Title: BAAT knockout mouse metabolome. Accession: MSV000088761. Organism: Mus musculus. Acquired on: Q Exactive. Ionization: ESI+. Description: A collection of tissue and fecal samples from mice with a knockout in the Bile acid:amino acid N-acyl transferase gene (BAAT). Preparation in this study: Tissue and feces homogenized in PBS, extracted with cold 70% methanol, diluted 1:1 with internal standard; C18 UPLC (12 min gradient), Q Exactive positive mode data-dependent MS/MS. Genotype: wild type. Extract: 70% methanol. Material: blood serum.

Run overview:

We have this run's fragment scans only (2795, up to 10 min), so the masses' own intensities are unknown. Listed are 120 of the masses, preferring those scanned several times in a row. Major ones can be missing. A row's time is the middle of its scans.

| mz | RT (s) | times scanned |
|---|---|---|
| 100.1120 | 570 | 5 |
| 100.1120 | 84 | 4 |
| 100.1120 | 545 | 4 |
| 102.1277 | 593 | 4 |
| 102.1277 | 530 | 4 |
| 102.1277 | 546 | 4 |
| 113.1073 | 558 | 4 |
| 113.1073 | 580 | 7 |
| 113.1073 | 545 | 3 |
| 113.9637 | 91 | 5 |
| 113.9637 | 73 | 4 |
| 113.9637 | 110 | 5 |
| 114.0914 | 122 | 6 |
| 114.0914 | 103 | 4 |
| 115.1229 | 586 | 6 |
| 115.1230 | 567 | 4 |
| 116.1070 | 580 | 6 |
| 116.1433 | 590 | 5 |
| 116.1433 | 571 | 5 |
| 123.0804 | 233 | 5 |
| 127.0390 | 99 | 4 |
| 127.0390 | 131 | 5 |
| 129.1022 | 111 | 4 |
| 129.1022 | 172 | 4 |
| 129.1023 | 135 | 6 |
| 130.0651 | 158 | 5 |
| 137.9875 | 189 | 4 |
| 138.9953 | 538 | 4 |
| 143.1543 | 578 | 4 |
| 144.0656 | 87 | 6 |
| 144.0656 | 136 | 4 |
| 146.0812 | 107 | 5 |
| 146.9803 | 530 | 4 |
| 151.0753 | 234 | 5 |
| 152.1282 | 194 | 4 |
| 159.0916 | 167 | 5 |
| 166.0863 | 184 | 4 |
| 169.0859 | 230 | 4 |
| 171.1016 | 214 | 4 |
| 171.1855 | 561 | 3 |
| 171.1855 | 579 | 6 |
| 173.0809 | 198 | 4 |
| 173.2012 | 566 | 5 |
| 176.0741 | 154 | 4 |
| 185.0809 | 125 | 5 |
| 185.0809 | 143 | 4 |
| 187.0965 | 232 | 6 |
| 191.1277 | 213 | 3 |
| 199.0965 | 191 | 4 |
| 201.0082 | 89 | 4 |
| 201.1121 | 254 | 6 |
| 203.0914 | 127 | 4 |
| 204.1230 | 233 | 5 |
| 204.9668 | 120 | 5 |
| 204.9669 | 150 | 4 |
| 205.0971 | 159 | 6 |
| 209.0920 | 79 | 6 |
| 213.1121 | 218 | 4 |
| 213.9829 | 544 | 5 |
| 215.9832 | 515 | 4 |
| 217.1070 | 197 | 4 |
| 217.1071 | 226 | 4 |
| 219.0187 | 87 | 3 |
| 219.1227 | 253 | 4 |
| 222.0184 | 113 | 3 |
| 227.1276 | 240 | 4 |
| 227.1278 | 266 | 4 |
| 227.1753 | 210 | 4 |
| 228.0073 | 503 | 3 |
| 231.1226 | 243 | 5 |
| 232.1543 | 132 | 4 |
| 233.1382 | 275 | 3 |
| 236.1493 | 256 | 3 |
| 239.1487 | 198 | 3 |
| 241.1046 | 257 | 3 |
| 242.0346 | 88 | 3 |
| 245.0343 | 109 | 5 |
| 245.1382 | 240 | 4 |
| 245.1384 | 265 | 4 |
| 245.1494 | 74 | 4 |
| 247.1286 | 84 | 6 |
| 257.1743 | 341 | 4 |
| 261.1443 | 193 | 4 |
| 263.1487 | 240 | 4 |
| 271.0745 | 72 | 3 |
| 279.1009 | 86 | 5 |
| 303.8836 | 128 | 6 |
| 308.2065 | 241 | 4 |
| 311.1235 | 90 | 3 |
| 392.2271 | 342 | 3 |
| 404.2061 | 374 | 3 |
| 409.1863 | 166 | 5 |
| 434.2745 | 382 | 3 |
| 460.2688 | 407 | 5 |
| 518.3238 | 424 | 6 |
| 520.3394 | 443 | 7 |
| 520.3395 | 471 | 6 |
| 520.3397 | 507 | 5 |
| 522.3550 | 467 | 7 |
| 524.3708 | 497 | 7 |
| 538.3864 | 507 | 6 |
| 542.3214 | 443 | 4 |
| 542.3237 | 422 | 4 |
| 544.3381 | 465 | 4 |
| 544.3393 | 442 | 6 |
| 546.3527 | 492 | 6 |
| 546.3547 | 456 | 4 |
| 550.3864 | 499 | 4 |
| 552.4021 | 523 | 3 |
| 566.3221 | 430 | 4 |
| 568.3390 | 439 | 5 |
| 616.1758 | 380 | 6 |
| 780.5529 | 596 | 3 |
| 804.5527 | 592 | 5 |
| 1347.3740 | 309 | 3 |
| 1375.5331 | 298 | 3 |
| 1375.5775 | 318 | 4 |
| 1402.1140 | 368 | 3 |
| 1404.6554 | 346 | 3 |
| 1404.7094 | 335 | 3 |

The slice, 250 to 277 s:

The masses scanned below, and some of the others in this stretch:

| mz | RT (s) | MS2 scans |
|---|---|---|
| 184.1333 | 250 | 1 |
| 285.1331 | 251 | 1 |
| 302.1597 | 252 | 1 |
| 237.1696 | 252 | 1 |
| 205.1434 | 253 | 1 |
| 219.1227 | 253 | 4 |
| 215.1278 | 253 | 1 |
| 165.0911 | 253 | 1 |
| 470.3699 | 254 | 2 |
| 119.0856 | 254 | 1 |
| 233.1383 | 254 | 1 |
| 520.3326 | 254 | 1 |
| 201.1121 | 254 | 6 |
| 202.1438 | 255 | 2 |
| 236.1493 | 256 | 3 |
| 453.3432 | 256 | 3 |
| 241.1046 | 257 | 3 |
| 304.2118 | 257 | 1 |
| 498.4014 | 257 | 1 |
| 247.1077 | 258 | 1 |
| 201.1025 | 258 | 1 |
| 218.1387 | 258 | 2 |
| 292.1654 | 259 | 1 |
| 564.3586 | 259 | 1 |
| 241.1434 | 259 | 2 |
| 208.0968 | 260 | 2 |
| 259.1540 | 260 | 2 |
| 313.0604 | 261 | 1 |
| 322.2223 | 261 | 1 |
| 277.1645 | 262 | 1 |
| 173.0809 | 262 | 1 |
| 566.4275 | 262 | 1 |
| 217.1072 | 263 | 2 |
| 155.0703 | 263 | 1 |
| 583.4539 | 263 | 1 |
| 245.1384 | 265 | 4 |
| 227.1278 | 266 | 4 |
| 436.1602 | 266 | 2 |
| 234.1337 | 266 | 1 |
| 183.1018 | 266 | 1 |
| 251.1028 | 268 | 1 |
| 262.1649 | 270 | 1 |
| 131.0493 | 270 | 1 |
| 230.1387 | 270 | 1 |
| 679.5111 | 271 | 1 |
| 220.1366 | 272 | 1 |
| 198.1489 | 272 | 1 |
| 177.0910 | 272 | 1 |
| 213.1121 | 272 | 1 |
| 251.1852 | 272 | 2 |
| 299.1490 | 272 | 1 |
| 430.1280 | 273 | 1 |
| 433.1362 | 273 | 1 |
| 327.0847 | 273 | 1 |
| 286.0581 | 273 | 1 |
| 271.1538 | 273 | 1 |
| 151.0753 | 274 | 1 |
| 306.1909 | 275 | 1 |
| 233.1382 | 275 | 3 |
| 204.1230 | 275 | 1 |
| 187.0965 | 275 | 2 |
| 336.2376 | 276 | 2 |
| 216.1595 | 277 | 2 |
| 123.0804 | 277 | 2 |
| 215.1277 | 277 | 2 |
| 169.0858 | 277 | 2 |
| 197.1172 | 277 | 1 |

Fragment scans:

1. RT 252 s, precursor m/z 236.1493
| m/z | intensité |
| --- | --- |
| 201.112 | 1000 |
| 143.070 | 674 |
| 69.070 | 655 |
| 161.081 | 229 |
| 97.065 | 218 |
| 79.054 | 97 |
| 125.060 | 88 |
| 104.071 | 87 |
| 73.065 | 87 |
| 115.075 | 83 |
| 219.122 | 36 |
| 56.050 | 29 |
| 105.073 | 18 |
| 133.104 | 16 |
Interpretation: Ion formula C10H22NO5+; adduct and structure open. Estimated probability 1.00.
Peaks: 201.112 = C10H17O4+ (H2O + NH3 lost); 161.081 = C7H13O4+ (C3H9NO lost); 143.070 = C7H11O3+; 125.060 = C7H9O2+; 115.075 = C6H11O2+ (C4H11NO3 lost); 97.065 = C6H9O+; 79.054 = C6H7+; 73.065 = C4H9O+ (C6H13NO4 lost); 69.070 = C5H9+ (C5H13NO5 lost)

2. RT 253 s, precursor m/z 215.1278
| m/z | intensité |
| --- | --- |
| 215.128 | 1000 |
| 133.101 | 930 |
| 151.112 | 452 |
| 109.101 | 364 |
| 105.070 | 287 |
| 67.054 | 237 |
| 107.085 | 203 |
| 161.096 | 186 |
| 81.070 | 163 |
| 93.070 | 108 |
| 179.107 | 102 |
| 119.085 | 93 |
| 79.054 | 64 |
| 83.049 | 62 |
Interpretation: Ion formula C11H19O4+; adduct and structure open. Estimated probability 1.00.
Peaks: 215.128 = precursor; 179.107 = C11H15O2+ (2 H2O lost); 161.096 = C11H13O+ (3 H2O lost); 151.112 = C10H15O+ (CH2O2 + H2O lost); 133.101 = C10H13+; 119.085 = C9H11+; 109.101 = C8H13+ (C3H6O4 lost); 107.085 = C8H11+ (C3H8O4 lost); 105.070 = C8H9+; 93.070 = C7H9+ (C4H10O4 lost); 83.049 = C5H7O+ (C6H12O3 lost); 81.070 = C6H9+ (C5H10O4 lost); 79.054 = C6H7+ (C5H12O4 lost); 67.054 = C5H7+ (C6H12O4 lost)

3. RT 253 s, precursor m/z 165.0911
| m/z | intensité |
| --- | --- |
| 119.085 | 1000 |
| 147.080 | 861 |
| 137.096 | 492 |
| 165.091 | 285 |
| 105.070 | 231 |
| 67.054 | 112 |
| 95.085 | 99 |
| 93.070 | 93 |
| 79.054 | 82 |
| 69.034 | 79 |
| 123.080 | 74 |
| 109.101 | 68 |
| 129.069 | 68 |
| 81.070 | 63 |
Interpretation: Ion formula C10H13O2+; adduct and structure open. Possibly formed in the source. Estimated probability 1.00.
Peaks: 165.091 = precursor; 147.080 = C10H11O+ (H2O lost); 137.096 = C9H13O+ (CO lost); 129.069 = C10H9+ (2 H2O lost); 123.080 = C8H11O+ (C2H2O lost); 119.085 = C9H11+ (CH2O2 lost); 109.101 = C8H13+ (C2O2 lost); 105.070 = C8H9+ (C2H4O2 lost); 95.085 = C7H11+ (C3H2O2 lost); 93.070 = C7H9+ (C3H4O2 lost); 81.070 = C6H9+ (C4H4O2 lost); 79.054 = C6H7+ (C4H6O2 lost); 69.034 = C4H5O+ (C6H8O lost); 67.054 = C5H7+ (C5H6O2 lost)

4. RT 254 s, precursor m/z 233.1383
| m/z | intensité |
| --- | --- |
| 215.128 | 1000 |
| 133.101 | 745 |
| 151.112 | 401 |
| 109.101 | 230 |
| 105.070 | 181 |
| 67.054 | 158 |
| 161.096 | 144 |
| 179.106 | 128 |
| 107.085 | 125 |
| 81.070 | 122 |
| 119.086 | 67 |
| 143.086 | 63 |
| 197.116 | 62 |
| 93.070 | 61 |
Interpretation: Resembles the [M+H]+ spectrum of Hydroxysebacic acid (O=C(O)CCCCCCC(O)CC(=O)O, m/z 219.1227); the precursor differs by +CH2. Formula C11H20O5, [M+H]+. The link is tentative.
Peaks: 215.128 = C11H19O4+ (H2O lost); 197.116 = C11H17O3+ (2 H2O lost); 179.106 = C11H15O2+ (3 H2O lost); 161.096 = C11H13O+; 151.112 = C10H15O+; 133.101 = C10H13+; 119.086 = C9H11+; 109.101 = C8H13+ (C3H8O5 lost); 107.085 = C8H11+; 105.070 = C8H9+; 93.070 = C7H9+; 81.070 = C6H9+ (C5H12O5 lost); 67.054 = C5H7+ (C6H14O5 lost)

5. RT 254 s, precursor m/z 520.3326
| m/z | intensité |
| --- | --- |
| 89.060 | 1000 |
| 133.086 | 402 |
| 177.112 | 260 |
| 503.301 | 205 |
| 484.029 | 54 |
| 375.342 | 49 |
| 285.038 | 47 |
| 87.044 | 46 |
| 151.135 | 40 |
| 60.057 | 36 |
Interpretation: Level 3: C22H46O12 | [M+NH4]+ | undecaethylene glycol or isomer | OCCOCCOCCOCCOCCOCCOCCOCCOCCOCCOCCO. Class: Organic oxygen compounds > Organooxygen compounds.
Peaks: 177.112 = C8H17O4+; 133.086 = C6H13O3+; 89.060 = C4H9O2+; 87.044 = C4H7O2+

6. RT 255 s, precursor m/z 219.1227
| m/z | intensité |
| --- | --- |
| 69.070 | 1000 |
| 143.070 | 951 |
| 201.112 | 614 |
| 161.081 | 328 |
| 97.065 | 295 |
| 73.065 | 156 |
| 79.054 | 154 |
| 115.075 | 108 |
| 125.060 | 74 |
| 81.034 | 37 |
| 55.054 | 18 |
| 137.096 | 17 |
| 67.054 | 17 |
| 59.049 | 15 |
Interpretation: Ion C10H19O5+, likely [M+H]+ of C10H18O5; structure open. Estimated probability 1.00. Likely class: Hydroxy acids and derivatives.
Peaks: 201.112 = C10H17O4+ (H2O lost); 161.081 = C7H13O4+ (C3H6O lost); 143.070 = C7H11O3+ (C3H8O2 lost); 125.060 = C7H9O2+; 115.075 = C6H11O2+ (C4H8O3 lost); 97.065 = C6H9O+ (C4H10O4 lost); 79.054 = C6H7+; 73.065 = C4H9O+ (C6H10O4 lost); 69.070 = C5H9+ (C5H10O5 lost)
Chance of each structure for C10H18O5 [M+H]+: 7-(3-hydroxypropoxy)-7-oxoheptanoic acid, O=C(O)CCCCCC(=O)OCCCO (in silico) (0.14); CC(O)COC(=O)CCCCCC(=O)O (in silico) (0.03); something else (0.83)

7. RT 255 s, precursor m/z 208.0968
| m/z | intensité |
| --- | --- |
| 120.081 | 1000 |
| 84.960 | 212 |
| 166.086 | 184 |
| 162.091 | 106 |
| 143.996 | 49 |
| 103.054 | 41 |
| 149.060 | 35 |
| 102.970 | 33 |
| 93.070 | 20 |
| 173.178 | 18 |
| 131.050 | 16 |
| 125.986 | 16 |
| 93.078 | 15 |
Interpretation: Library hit: N-acetylphenylalanine; C11H13NO3; [M+H]+; CC(=O)NC(Cc1ccccc1)C(=O)O. (Organic acids and derivatives / Carboxylic acids and derivatives).
Peaks: 166.086 = C9H12NO2+ (C2H2O lost); 162.091 = C10H12NO+ (CH2O2 lost); 149.060 = C9H9O2+ (*C(Cc1ccccc1)C(=O)O); 131.050 = C9H7O+ (C2H7NO2 lost); 120.081 = C8H10N+ phenylalanine immonium; 103.054 = C8H7+ (C3H7NO3 lost)

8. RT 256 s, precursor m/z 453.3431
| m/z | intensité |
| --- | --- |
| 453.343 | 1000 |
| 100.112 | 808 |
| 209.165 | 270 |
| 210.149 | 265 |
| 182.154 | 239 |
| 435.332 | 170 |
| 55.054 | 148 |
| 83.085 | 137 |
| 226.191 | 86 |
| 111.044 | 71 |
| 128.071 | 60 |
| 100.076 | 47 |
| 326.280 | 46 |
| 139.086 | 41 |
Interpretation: Ion formula C24H45N4O4+; adduct and structure open. Estimated probability 0.99. Likely class: Lactams.
Peaks: 453.343 = precursor; 435.332 = C24H43N4O3+ (H2O lost); 326.280 = C18H36N3O2+ (C6H9NO2 lost); 226.191 = C12H24N3O+; 210.149 = C12H20NO2+; 209.165 = C12H21N2O+; 182.154 = C11H20NO+; 139.086 = C7H11N2O+; 128.071 = C6H10NO2+; 111.044 = C6H7O2+; 100.112 = C6H14N+; 100.076 = C5H10NO+; 83.085 = C6H11+; 55.054 = C4H7+

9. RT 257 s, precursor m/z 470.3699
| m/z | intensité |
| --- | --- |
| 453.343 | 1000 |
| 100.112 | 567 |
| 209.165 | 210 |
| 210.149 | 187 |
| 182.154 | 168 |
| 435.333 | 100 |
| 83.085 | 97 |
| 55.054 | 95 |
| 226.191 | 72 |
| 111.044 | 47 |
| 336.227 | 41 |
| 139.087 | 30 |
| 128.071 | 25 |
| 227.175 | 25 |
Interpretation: [M+NH4]+ of C24H44N4O4; best candidate, uncertain: O=C1CCCCC(=O)NCCCCCCNC(=O)CCCCC(=O)NCCCCCCN1. Estimated probability 0.66. Likely class: Lactams.
Peaks: 453.343 = C24H45N4O4+ (NH3 lost); 435.333 = C24H43N4O3+ (H2O + NH3 lost); 226.191 = C12H24N3O+; 210.149 = C12H20NO2+; 209.165 = C12H21N2O+; 182.154 = C11H20NO+; 111.044 = C6H7O2+; 100.112 = C6H14N+; 83.085 = C6H11+; 55.054 = C4H7+
Chance of each structure for C24H44N4O4 [M+NH4]+: O=C1CCCCC(=O)NCCCCCCNC(=O)CCCCC(=O)NCCCCCCN1 (0.66); something else (0.34)

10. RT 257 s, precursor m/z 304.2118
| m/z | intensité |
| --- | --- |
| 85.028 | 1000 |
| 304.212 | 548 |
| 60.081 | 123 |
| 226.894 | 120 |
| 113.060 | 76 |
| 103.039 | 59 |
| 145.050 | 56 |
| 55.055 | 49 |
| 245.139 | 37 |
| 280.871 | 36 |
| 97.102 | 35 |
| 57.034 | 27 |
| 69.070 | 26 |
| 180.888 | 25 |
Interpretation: Level 3: CAR 8:0;O | C15H29NO5 | [M+H]+.
Peaks: 304.212 = precursor; 145.050 = C6H9O4+ (C9H21NO lost); 113.060 = C6H9O2+ (C9H21NO3 lost); 103.039 = C4H7O3+; 85.028 = C4H5O2+; 60.081 = C3H10N+; 55.055 = C4H7+

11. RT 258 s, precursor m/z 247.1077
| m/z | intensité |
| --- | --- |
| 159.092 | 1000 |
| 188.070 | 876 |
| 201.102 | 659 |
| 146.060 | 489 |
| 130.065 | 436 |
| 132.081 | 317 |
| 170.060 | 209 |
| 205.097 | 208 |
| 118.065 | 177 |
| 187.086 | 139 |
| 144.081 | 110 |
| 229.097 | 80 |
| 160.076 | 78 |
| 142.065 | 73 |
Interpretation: Neutral formula C13H14N2O3 ([M+H]+); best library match N-Acetyltryptophan, SMILES CC(=O)NC(Cc1c[nH]c2ccccc12)C(=O)O. Belongs to Organic acids and derivatives > Carboxylic acids and derivatives.
Peaks: 229.097 = C13H13N2O2+ (H2O lost); 205.097 = C11H13N2O2+ (C2H2O lost); 201.102 = C12H13N2O+ (CH2O2 lost); 188.070 = C11H10NO2+ (*C(Cc1c[nH]c2ccccc12)C(=O)O); 187.086 = C11H11N2O+ (C2H4O2 lost); 170.060 = C11H8NO+ (C2H7NO2 lost); 160.076 = C10H10NO+ (C3H5NO2 lost); 159.092 = C10H11N2+ tryptophan immonium; 146.060 = C9H8NO+ (C4H7NO2 lost); 144.081 = C10H10N+ (C3H5NO3 lost); 142.065 = C10H8N+ (C3H7NO3 lost); 132.081 = C9H10N+ (*Cc1c[nH]c2ccccc12); 130.065 = C9H8N+ indolylmethyl (quinolinium); 118.065 = C8H8N+ (*c1c[nH]c2ccccc12)

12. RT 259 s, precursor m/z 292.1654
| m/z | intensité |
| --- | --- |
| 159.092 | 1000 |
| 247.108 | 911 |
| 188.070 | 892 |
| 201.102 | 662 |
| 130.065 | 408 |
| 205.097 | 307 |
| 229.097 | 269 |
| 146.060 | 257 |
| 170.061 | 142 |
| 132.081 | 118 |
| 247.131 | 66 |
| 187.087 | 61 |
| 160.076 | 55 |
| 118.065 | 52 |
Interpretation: Ion formula C15H22N3O3+; adduct and structure open. Estimated probability 1.00. Likely class: Carboxylic acids and derivatives.
Peaks: 247.108 = C13H15N2O3+ (C2H7N lost); 229.097 = C13H13N2O2+; 205.097 = C11H13N2O2+ (C4H9NO lost); 201.102 = C12H13N2O+ (C3H9NO2 lost); 188.070 = C11H10NO2+ (C4H12N2O lost); 187.087 = C11H11N2O+ (C4H11NO2 lost); 160.076 = C10H10NO+ (C5H12N2O2 lost); 159.092 = C10H11N2+ (C5H11NO3 lost); 146.060 = C9H8NO+ (C6H14N2O2 lost); 132.081 = C9H10N+ (C6H12N2O3 lost); 130.065 = C9H8N+ (C6H14N2O3 lost); 118.065 = C8H8N+ (C7H14N2O3 lost)

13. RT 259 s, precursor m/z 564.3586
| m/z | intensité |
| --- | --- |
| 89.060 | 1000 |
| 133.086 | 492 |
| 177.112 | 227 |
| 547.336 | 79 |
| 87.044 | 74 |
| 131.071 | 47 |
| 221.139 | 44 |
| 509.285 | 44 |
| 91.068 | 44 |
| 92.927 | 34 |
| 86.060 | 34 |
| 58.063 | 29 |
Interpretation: Tentative: dodecaethylene glycol (C24H50O13, [M+NH4]+), C(COCCOCCOCCOCCOCCO)OCCOCCOCCOCCOCCOCCO, or a close isomer. (Organic oxygen compounds / Organooxygen compounds).
Peaks: 221.139 = C10H21O5+; 177.112 = C8H17O4+; 133.086 = C6H13O3+; 131.071 = C6H11O3+; 89.060 = C4H9O2+; 87.044 = C4H7O2+

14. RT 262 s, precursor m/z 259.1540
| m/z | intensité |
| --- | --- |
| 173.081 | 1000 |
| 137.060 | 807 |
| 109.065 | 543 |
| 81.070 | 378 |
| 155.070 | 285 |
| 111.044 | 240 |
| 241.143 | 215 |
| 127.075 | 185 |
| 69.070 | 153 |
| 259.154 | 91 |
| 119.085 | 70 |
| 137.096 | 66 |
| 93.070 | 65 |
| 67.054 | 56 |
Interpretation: Ion formula C13H23O5+; adduct and structure open. Estimated probability 0.99.
Peaks: 259.154 = precursor; 241.143 = C13H21O4+ (H2O lost); 173.081 = C8H13O4+ (C5H10O lost); 155.070 = C8H11O3+ (C5H12O2 lost); 137.096 = C9H13O+ (C4H10O4 lost); 137.060 = C8H9O2+; 127.075 = C7H11O2+ (C6H12O3 lost); 119.085 = C9H11+; 111.044 = C6H7O2+ (C7H16O3 lost); 109.065 = C7H9O+ (C6H14O4 lost); 93.070 = C7H9+ (C6H14O5 lost); 81.070 = C6H9+ (C7H14O5 lost); 69.070 = C5H9+ (C8H14O5 lost); 67.054 = C5H7+ (C8H16O5 lost)

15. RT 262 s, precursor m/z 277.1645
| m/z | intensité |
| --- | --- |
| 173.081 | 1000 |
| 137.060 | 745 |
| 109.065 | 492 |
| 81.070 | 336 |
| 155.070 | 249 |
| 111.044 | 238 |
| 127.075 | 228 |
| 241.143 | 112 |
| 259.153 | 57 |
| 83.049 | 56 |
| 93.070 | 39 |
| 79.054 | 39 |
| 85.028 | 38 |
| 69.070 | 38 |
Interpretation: Ion formula C13H25O6+; adduct and structure open. Another ion of the same compound would help confirm this. Estimated probability 0.92.
Peaks: 259.153 = C13H23O5+ (H2O lost); 241.143 = C13H21O4+ (2 H2O lost); 173.081 = C8H13O4+ (C5H12O2 lost); 137.060 = C8H9O2+; 127.075 = C7H11O2+ (C6H14O4 lost); 111.044 = C6H7O2+; 109.065 = C7H9O+; 83.049 = C5H7O+ (C8H18O5 lost); 81.070 = C6H9+ (C7H16O6 lost)

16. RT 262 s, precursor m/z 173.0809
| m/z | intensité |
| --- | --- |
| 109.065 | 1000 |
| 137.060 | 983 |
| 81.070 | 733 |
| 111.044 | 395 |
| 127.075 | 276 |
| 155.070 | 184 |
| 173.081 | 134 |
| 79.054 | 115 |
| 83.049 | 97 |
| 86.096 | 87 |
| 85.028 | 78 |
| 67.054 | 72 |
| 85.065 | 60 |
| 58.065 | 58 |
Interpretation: Ion formula C8H13O4+; adduct and structure open. Possibly formed in the source. Estimated probability 1.00.
Peaks: 173.081 = precursor; 155.070 = C8H11O3+ (H2O lost); 137.060 = C8H9O2+ (2 H2O lost); 127.075 = C7H11O2+ (CH2O2 lost); 111.044 = C6H7O2+ (C2H6O2 lost); 109.065 = C7H9O+ (CH2O2 + H2O lost); 85.065 = C5H9O+ (C3H4O3 lost); 85.028 = C4H5O2+ (C4H8O2 lost); 83.049 = C5H7O+ (C3H6O3 lost); 81.070 = C6H9+ (C2H4O4 lost); 79.054 = C6H7+ (C2H6O4 lost); 67.054 = C5H7+ (C3H6O4 lost)

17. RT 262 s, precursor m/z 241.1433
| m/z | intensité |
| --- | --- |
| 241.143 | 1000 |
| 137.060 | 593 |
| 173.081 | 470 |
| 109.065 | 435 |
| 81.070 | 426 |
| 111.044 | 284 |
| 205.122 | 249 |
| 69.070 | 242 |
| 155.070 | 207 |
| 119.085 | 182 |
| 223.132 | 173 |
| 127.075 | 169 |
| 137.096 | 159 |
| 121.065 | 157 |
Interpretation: Ion formula C13H21O4+; adduct and structure open. Estimated probability 0.99.
Peaks: 241.143 = precursor; 223.132 = C13H19O3+ (H2O lost); 205.122 = C13H17O2+ (2 H2O lost); 173.081 = C8H13O4+ (C5H8 lost); 155.070 = C8H11O3+ (C5H10O lost); 137.096 = C9H13O+ (C4H8O3 lost); 137.060 = C8H9O2+ (C5H12O2 lost); 127.075 = C7H11O2+ (C6H10O2 lost); 121.065 = C8H9O+ (C5H12O3 lost); 119.085 = C9H11+ (C4H10O4 lost); 111.044 = C6H7O2+ (C7H14O2 lost); 109.065 = C7H9O+ (C6H12O3 lost); 81.070 = C6H9+ (C7H12O4 lost); 69.070 = C5H9+ (C8H12O4 lost)

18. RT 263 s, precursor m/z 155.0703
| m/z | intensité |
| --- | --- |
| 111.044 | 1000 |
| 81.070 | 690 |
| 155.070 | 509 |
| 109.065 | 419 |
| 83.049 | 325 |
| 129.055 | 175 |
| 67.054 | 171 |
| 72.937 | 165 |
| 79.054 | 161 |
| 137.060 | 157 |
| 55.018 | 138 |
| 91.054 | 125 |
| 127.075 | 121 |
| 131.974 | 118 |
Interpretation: Ion formula C8H11O3+; adduct and structure open. Possibly formed in the source. Estimated probability 1.00.
Peaks: 155.070 = precursor; 137.060 = C8H9O2+ (H2O lost); 129.055 = C6H9O3+ (C2H2 lost); 127.075 = C7H11O2+ (CO lost); 111.044 = C6H7O2+ (C2H4O lost); 109.065 = C7H9O+ (CH2O2 lost); 91.054 = C7H7+ (CH2O2 + H2O lost); 83.049 = C5H7O+ (C3H4O2 lost); 81.070 = C6H9+ (C2H2O3 lost); 79.054 = C6H7+ (C2H4O3 lost); 67.054 = C5H7+ (C3H4O3 lost); 55.018 = C3H3O+ (C5H8O2 lost)

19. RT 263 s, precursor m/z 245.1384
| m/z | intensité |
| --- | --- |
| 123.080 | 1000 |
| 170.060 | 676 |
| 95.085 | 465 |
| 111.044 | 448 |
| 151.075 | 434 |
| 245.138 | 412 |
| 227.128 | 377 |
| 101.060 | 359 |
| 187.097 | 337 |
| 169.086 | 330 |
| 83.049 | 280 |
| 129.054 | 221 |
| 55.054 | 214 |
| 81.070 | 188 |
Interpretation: Ion formula C12H21O5+; adduct and structure open. Another ion of the same compound would help confirm this. Estimated probability 0.95.
Peaks: 245.138 = precursor; 227.128 = C12H19O4+ (H2O lost); 187.097 = C9H15O4+ (C3H6O lost); 169.086 = C9H13O3+ (C3H8O2 lost); 151.075 = C9H11O2+; 129.054 = C6H9O3+ (C6H12O2 lost); 123.080 = C8H11O+ (C4H10O4 lost); 111.044 = C6H7O2+ (C6H14O3 lost); 101.060 = C5H9O2+ (C7H12O3 lost); 95.085 = C7H11+ (C5H10O5 lost); 83.049 = C5H7O+ (C7H14O4 lost); 81.070 = C6H9+ (C6H12O5 lost); 55.054 = C4H7+ (C8H14O5 lost)

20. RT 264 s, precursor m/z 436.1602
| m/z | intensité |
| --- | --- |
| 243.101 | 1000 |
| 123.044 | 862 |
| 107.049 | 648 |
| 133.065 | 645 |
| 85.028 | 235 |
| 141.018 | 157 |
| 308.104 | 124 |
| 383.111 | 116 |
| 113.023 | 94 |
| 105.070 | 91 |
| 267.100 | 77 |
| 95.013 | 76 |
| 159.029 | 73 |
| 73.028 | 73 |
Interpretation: Ion C21H26NO9+, likely [M+NH4]+ of C21H22O9; structure open. Estimated probability 0.99. Likely class: Isoflavonoids.
Peaks: 383.111 = C21H19O7+ (2 H2O + NH3 lost); 308.104 = C19H16O4+•; 267.100 = C17H15O3+ (C4H11NO6 lost); 243.101 = C15H15O3+ (C6H11NO6 lost); 159.029 = C6H7O5+; 141.018 = C6H5O4+; 133.065 = C9H9O+; 123.044 = C7H7O2+; 113.023 = C5H5O3+; 107.049 = C7H7O+; 105.070 = C8H9+; 95.013 = C5H3O2+; 85.028 = C4H5O2+; 73.028 = C3H5O2+
Chance of each structure for C21H22O9 [M+NH4]+: Equol 7-O-glucuronide, O=C(O)C1OC(Oc2ccc3c(c2)OCC(c2ccc(O)cc2)C3)C(O)C(O)C1O (0.27); Equol 4'-O-glucuronide, O=C(O)C1OC(Oc2ccc(C3COc4cc(O)ccc4C3)cc2)C(O)C(O)C1O (0.09); something else (0.64)

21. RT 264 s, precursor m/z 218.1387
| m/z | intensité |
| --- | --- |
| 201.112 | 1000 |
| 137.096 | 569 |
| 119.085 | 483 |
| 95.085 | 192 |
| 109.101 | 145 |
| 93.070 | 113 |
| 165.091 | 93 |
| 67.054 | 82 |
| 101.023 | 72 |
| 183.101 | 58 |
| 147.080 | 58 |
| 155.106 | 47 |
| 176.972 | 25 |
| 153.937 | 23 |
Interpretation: Ion formula C10H20NO4+; adduct and structure open. Estimated probability 1.00.
Peaks: 201.112 = C10H17O4+ (NH3 lost); 183.101 = C10H15O3+ (H2O + NH3 lost); 165.091 = C10H13O2+ (2 H2O + NH3 lost); 155.106 = C9H15O2+ (CH5NO2 lost); 147.080 = C10H11O+; 137.096 = C9H13O+; 119.085 = C9H11+; 109.101 = C8H13+ (C2H7NO4 lost); 101.023 = C4H5O3+ (C6H15NO lost); 95.085 = C7H11+ (C3H9NO4 lost); 93.070 = C7H9+; 67.054 = C5H7+ (C5H13NO4 lost)

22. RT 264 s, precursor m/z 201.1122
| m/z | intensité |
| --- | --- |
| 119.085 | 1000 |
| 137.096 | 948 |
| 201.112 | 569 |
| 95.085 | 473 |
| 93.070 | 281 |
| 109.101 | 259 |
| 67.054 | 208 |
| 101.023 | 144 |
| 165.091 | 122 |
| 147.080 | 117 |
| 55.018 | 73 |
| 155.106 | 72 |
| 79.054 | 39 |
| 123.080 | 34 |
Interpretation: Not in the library, but it fragments like Azelaic acid (O=C(O)CCCCCCCC(=O)O) offset by +12.0000 = +C. That gives C10H16O4 ([M+H]+). The scaffold is a hypothesis.
Peaks: 201.112 = precursor; 165.091 = C10H13O2+ (2 H2O lost); 155.106 = C9H15O2+ (CH2O2 lost); 147.080 = C10H11O+ (3 H2O lost); 137.096 = C9H13O+ (CH2O2 + H2O lost); 123.080 = C8H11O+ (C2H6O3 lost); 119.085 = C9H11+; 109.101 = C8H13+ (C2H4O4 lost); 95.085 = C7H11+ (C3H6O4 lost); 93.070 = C7H9+ (C3H8O4 lost); 79.054 = C6H7+ (C4H10O4 lost); 67.054 = C5H7+ (C5H10O4 lost); 55.018 = C3H3O+ (C7H14O3 lost)

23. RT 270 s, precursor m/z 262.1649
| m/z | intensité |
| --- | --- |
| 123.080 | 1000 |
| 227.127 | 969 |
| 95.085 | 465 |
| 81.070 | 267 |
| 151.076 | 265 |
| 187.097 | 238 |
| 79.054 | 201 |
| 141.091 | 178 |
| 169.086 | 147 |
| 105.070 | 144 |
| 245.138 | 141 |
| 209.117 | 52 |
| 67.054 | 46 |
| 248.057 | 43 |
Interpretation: Ion formula C12H24NO5+; adduct and structure open. Estimated probability 1.00.
Peaks: 245.138 = C12H21O5+ (NH3 lost); 227.127 = C12H19O4+ (H2O + NH3 lost); 209.117 = C12H17O3+ (2 H2O + NH3 lost); 187.097 = C9H15O4+ (C3H9NO lost); 169.086 = C9H13O3+; 151.076 = C9H11O2+; 141.091 = C8H13O2+ (C4H11NO3 lost); 123.080 = C8H11O+; 105.070 = C8H9+; 95.085 = C7H11+ (C5H13NO5 lost); 81.070 = C6H9+ (C6H15NO5 lost); 79.054 = C6H7+; 67.054 = C5H7+ (C7H17NO5 lost)

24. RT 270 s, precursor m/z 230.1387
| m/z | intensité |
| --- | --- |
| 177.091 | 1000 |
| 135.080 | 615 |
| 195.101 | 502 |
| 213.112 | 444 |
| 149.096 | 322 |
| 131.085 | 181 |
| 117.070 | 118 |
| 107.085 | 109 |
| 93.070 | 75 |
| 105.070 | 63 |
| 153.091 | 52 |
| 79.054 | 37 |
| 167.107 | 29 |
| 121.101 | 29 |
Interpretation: Ion C11H20NO4+, likely [M+NH4]+ of C11H16O4; structure open. Estimated probability 0.99.
Peaks: 213.112 = C11H17O4+ (NH3 lost); 195.101 = C11H15O3+ (H2O + NH3 lost); 177.091 = C11H13O2+ (2 H2O + NH3 lost); 153.091 = C9H13O2+ (C2H7NO2 lost); 149.096 = C10H13O+; 135.080 = C9H11O+; 131.085 = C10H11+; 117.070 = C9H9+; 107.085 = C8H11+ (C3H9NO4 lost); 105.070 = C8H9+; 93.070 = C7H9+ (C4H11NO4 lost)

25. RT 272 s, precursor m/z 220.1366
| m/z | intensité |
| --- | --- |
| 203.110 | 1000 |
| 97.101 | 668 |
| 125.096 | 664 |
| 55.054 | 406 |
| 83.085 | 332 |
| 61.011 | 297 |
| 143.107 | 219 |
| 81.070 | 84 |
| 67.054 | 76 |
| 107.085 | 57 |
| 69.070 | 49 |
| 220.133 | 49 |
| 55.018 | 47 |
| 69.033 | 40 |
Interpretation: Ion formula C10H22NO2S+; adduct and structure open. Estimated probability 0.96. Likely class: Lactones.
Peaks: 203.110 = C10H19O2S+ (NH3 lost); 143.107 = C8H15O2+ (C2H7NS lost); 125.096 = C8H13O+; 107.085 = C8H11+; 97.101 = C7H13+ (C3H9NO2S lost); 83.085 = C6H11+ (C4H11NO2S lost); 81.070 = C6H9+; 69.070 = C5H9+ (C5H13NO2S lost); 67.054 = C5H7+; 61.011 = C2H5S+ (C8H17NO2 lost); 55.054 = C4H7+ (C6H15NO2S lost); 55.018 = C3H3O+

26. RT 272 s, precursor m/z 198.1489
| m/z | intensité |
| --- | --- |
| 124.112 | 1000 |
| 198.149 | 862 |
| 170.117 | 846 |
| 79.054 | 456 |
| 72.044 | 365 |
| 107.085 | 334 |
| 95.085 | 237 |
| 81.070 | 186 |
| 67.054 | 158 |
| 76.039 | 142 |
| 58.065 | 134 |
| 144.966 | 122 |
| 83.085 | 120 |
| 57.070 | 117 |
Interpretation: Ion formula C11H20NO2+; adduct and structure open. Estimated probability 0.96.
Peaks: 198.149 = precursor; 170.117 = C9H16NO2+ (C2H4 lost); 124.112 = C8H14N+ (C3H6O2 lost); 107.085 = C8H11+ (C3H9NO2 lost); 95.085 = C7H11+ (C4H9NO2 lost); 83.085 = C6H11+ (C5H9NO2 lost); 81.070 = C6H9+ (C5H11NO2 lost); 79.054 = C6H7+ (C5H13NO2 lost); 76.039 = C2H6NO2+ (C9H14 lost); 72.044 = C3H6NO+ (C8H14O lost); 67.054 = C5H7+ (C6H13NO2 lost); 58.065 = C3H8N+ (C8H12O2 lost); 57.070 = C4H9+ (C7H11NO2 lost)

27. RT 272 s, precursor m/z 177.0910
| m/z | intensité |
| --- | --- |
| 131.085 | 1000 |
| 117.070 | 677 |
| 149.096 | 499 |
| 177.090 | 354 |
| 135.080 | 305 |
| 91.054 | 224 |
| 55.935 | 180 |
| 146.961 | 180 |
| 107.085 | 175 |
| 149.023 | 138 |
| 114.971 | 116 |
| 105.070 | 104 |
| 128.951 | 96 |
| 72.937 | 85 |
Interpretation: Appears at about the same time as scan 24, and the two masses fit one molecule, C11H16O4, as [M+NH4]+ there and [M+H-2H2O]+ here. The ion is then C11H13O2+.
Peaks: 177.090 = precursor; 149.096 = C10H13O+ (CO lost); 135.080 = C9H11O+ (C2H2O lost); 131.085 = C10H11+ (CH2O2 lost); 117.070 = C9H9+ (C2H4O2 lost); 107.085 = C8H11+ (C3H2O2 lost); 105.070 = C8H9+ (C3H4O2 lost); 91.054 = C7H7+ (C4H6O2 lost)

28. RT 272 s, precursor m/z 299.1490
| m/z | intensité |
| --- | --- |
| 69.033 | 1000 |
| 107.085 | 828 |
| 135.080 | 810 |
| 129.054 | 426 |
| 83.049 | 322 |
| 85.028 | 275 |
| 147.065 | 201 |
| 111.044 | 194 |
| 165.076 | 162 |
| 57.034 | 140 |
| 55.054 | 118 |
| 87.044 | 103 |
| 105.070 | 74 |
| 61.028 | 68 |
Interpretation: Ion C15H23O6+, likely [M+H]+ of C15H22O6; structure open. Estimated probability 0.98.
Peaks: 165.076 = C6H13O5+ (C9H10O lost); 147.065 = C6H11O4+ (C9H12O2 lost); 135.080 = C9H11O+ (C6H12O5 lost); 129.054 = C6H9O3+ (C9H14O3 lost); 111.044 = C6H7O2+ (C9H16O4 lost); 107.085 = C8H11+ (C7H12O6 lost); 105.070 = C8H9+ (C7H14O6 lost); 87.044 = C4H7O2+; 85.028 = C4H5O2+; 83.049 = C5H7O+; 69.033 = C4H5O+; 61.028 = C2H5O2+; 57.034 = C3H5O+; 55.054 = C4H7+
Chance of each structure for C15H22O6 [M+H]+: Cc1ccc(C2OCC(O)C(C(O)C(O)CO)O2)cc1C (0.14); Cc1ccc(C2OC(CO)C(O)C(C(O)CO)O2)cc1C (0.11); Cc1ccc(C2OCC(O)C(C(O)C(O)CO)O2)c(C)c1 (0.05); something else (0.70)

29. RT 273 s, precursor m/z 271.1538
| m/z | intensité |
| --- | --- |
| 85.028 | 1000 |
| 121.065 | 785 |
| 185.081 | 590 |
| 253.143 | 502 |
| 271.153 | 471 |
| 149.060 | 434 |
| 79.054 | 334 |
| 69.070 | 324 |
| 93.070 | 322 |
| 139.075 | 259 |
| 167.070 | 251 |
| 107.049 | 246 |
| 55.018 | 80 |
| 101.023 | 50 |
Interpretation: Best ion formula, uncertain: C14H23O5+. Estimated probability 0.89.
Peaks: 271.153 = precursor; 253.143 = C14H21O4+ (H2O lost); 185.081 = C9H13O4+ (C5H10O lost); 167.070 = C9H11O3+ (C5H12O2 lost); 149.060 = C9H9O2+; 139.075 = C8H11O2+ (C6H12O3 lost); 121.065 = C8H9O+ (C6H14O4 lost); 107.049 = C7H7O+ (C7H16O4 lost); 101.023 = C4H5O3+ (C10H18O2 lost); 93.070 = C7H9+ (C7H14O5 lost); 85.028 = C4H5O2+ (C10H18O3 lost); 79.054 = C6H7+ (C8H16O5 lost); 69.070 = C5H9+; 55.018 = C3H3O+

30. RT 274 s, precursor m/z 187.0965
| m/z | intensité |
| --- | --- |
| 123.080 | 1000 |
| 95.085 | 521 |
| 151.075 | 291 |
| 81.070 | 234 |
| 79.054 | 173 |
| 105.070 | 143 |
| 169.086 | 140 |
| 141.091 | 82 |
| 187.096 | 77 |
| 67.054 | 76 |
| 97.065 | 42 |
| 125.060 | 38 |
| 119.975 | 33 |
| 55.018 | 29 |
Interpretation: Ion formula C9H15O4+; adduct and structure open. Estimated probability 1.00.
Peaks: 187.096 = precursor; 169.086 = C9H13O3+ (H2O lost); 151.075 = C9H11O2+ (2 H2O lost); 141.091 = C8H13O2+ (CH2O2 lost); 123.080 = C8H11O+ (CH2O2 + H2O lost); 105.070 = C8H9+; 97.065 = C6H9O+ (C3H6O3 lost); 95.085 = C7H11+ (C2H4O4 lost); 81.070 = C6H9+ (C3H6O4 lost); 79.054 = C6H7+ (C3H8O4 lost); 67.054 = C5H7+ (C4H8O4 lost)

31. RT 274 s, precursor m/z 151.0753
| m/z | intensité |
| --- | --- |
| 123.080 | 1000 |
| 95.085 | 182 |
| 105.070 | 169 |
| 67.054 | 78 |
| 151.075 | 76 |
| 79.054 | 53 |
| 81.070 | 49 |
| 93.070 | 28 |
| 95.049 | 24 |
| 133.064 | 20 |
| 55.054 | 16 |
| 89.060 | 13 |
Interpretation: Ion formula C9H11O2+; adduct and structure open. Estimated probability 1.00.
Peaks: 151.075 = precursor; 123.080 = C8H11O+ (CO lost); 105.070 = C8H9+ (CH2O2 lost); 95.085 = C7H11+ (C2O2 lost); 81.070 = C6H9+ (C3H2O2 lost); 79.054 = C6H7+ (C3H4O2 lost); 67.054 = C5H7+ (C4H4O2 lost)

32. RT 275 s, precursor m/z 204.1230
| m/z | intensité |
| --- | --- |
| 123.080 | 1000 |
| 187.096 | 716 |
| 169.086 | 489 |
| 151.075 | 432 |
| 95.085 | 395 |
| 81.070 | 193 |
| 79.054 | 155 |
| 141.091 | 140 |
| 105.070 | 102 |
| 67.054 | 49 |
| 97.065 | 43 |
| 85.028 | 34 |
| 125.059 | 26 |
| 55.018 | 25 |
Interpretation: Ion formula C9H18NO4+; adduct and structure open. Estimated probability 1.00.
Peaks: 187.096 = C9H15O4+ (NH3 lost); 169.086 = C9H13O3+ (H2O + NH3 lost); 151.075 = C9H11O2+ (2 H2O + NH3 lost); 141.091 = C8H13O2+ (CH5NO2 lost); 123.080 = C8H11O+; 105.070 = C8H9+; 97.065 = C6H9O+ (C3H9NO3 lost); 95.085 = C7H11+ (C2H7NO4 lost); 81.070 = C6H9+ (C3H9NO4 lost); 79.054 = C6H7+; 67.054 = C5H7+ (C4H11NO4 lost)

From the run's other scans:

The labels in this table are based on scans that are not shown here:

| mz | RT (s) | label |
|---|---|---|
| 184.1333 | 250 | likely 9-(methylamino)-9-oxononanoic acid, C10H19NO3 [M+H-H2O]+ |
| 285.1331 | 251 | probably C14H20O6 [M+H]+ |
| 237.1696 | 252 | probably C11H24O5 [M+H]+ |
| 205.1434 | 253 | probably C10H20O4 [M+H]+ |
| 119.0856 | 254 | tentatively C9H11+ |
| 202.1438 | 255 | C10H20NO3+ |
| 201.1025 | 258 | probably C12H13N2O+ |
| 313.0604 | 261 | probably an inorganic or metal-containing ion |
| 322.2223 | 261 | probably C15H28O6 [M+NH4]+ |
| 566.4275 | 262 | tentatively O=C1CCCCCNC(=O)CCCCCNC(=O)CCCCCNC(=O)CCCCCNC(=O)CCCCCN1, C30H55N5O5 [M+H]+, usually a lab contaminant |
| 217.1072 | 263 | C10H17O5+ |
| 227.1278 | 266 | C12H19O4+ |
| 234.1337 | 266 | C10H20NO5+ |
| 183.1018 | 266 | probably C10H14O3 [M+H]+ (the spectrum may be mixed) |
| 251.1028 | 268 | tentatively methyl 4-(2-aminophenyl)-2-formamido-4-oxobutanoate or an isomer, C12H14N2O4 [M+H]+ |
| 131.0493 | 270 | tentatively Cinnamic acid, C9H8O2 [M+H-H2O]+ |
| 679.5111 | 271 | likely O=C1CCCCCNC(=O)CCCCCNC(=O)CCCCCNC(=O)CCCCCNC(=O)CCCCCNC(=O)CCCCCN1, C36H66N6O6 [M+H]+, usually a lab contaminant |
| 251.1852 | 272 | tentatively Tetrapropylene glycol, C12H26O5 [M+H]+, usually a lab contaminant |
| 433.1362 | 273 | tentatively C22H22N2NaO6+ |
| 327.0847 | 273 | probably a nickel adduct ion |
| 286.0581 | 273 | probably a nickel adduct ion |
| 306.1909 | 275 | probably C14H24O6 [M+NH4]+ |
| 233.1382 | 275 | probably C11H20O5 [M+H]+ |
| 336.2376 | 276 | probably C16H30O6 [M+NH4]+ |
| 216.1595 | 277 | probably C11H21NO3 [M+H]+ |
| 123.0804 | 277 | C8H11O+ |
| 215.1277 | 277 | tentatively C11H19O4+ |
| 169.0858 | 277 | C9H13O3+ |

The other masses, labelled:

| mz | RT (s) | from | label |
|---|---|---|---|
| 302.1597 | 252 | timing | probably [M+NH4]+ of the molecule that gives 285.1331 (C14H20O6) |
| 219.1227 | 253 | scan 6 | probably C10H18O5 [M+H]+ |
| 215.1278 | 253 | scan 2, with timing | probably [M+H-H2O]+ of the molecule that gives 233.1383 (C11H20O5) |
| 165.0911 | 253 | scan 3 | C10H13O2+ |
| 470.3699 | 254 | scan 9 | tentatively O=C1CCCCC(=O)NCCCCCCNC(=O)CCCCC(=O)NCCCCCCN1, C24H44N4O4 [M+NH4]+, usually a lab contaminant |
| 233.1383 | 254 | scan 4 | probably C11H20O5 [M+H]+ |
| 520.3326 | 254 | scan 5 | tentatively undecaethylene glycol or an isomer, C22H46O12 [M+NH4]+, usually a lab contaminant |
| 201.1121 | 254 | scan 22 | probably C10H16O4 [M+H]+ |
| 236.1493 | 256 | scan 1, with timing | probably [M+NH4]+ of the molecule that gives 219.1227 (C10H18O5) |
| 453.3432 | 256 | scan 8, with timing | probably [M+H]+ of the molecule that gives 470.3699 (tentatively O=C1CCCCC(=O)NCCCCCCNC(=O)CCCCC(=O)NCCCCCCN1), usually a lab contaminant |
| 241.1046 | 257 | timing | probably [M+Na]+ of the molecule that gives 219.1227 (C10H18O5) |
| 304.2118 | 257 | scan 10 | CAR 8:0;O, C15H29NO5 [M+H]+ |
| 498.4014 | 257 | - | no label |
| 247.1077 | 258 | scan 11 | putatively N-Acetyltryptophan, C13H14N2O3 [M+H]+ |
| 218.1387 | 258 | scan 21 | C10H20NO4+ |
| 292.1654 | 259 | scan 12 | C15H22N3O3+ |
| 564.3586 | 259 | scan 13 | tentatively dodecaethylene glycol or an isomer, C24H50O13 [M+NH4]+, usually a lab contaminant |
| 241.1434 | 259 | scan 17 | C13H21O4+ |
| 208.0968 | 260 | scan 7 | putatively N-acetylphenylalanine, C11H13NO3 [M+H]+ |
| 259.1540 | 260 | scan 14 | C13H23O5+ |
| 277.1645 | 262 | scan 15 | probably C13H25O6+ |
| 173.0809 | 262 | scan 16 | C8H13O4+ |
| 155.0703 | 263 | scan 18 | C8H11O3+ |
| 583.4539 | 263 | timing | probably [M+NH4]+ of the molecule that gives 566.4275 (C30H55N5O5), usually a lab contaminant |
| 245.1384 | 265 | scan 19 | probably C12H21O5+ |
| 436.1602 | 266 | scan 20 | probably C21H22O9 [M+NH4]+ |
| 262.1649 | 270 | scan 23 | C12H24NO5+ |
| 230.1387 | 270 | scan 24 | probably C11H16O4 [M+NH4]+ |
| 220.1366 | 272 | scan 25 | C10H22NO2S+ |
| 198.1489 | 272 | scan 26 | C11H20NO2+ |
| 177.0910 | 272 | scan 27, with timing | probably [M+H-2H2O]+ of the molecule that gives 230.1387 (C11H16O4) |
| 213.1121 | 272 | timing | probably [M+H]+ of the molecule that gives 230.1387 (C11H16O4) |
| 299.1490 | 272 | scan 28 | probably C15H22O6 [M+H]+ |
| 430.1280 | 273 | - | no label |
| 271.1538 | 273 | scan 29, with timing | probably [M+H-H2O]+ of the molecule that gives 306.1909 (C14H24O6) |
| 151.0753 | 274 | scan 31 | C9H11O2+ |
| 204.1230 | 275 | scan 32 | C9H18NO4+ |
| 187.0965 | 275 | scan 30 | C9H15O4+ |
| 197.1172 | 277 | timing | probably [M+H-2H2O]+ of the molecule that gives 233.1382 (C11H20O5) |

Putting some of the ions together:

- At 251 s, 2 masses probably come from one molecule, C14H20O6: 285.1331 [M+H]+ and 302.1597 [M+NH4]+.
- At 253 s, 3 masses probably come from one molecule, C10H18O5: 219.1227 [M+H]+, 241.1046 [M+Na]+ and 236.1493 [M+NH4]+.
- At 254 s, 2 masses probably come from one molecule, tentatively O=C1CCCCC(=O)NCCCCCCNC(=O)CCCCC(=O)NCCCCCCN1 (C24H44N4O4), usually a lab contaminant: 470.3699 [M+NH4]+ and 453.3432 [M+H]+.
- At 254 s, 2 masses probably come from one molecule, C11H20O5: 233.1383 [M+H]+ and 215.1278 [M+H-H2O]+.
- At 262 s, 2 masses probably come from one molecule, tentatively O=C1CCCCCNC(=O)CCCCCNC(=O)CCCCCNC(=O)CCCCCNC(=O)CCCCCN1 (C30H55N5O5), usually a lab contaminant: 566.4275 [M+H]+ and 583.4539 [M+NH4]+.
- At 270 s, 3 masses probably come from one molecule, C11H16O4: 230.1387 [M+NH4]+, 213.1121 [M+H]+ and 177.0910 [M+H-2H2O]+.
- At 275 s, 2 masses probably come from one molecule, C14H24O6: 306.1909 [M+NH4]+ and 271.1538 [M+H-H2O]+.
- At 275 s, 2 masses probably come from one molecule, C11H20O5: 233.1382 [M+H]+ and 197.1172 [M+H-2H2O]+.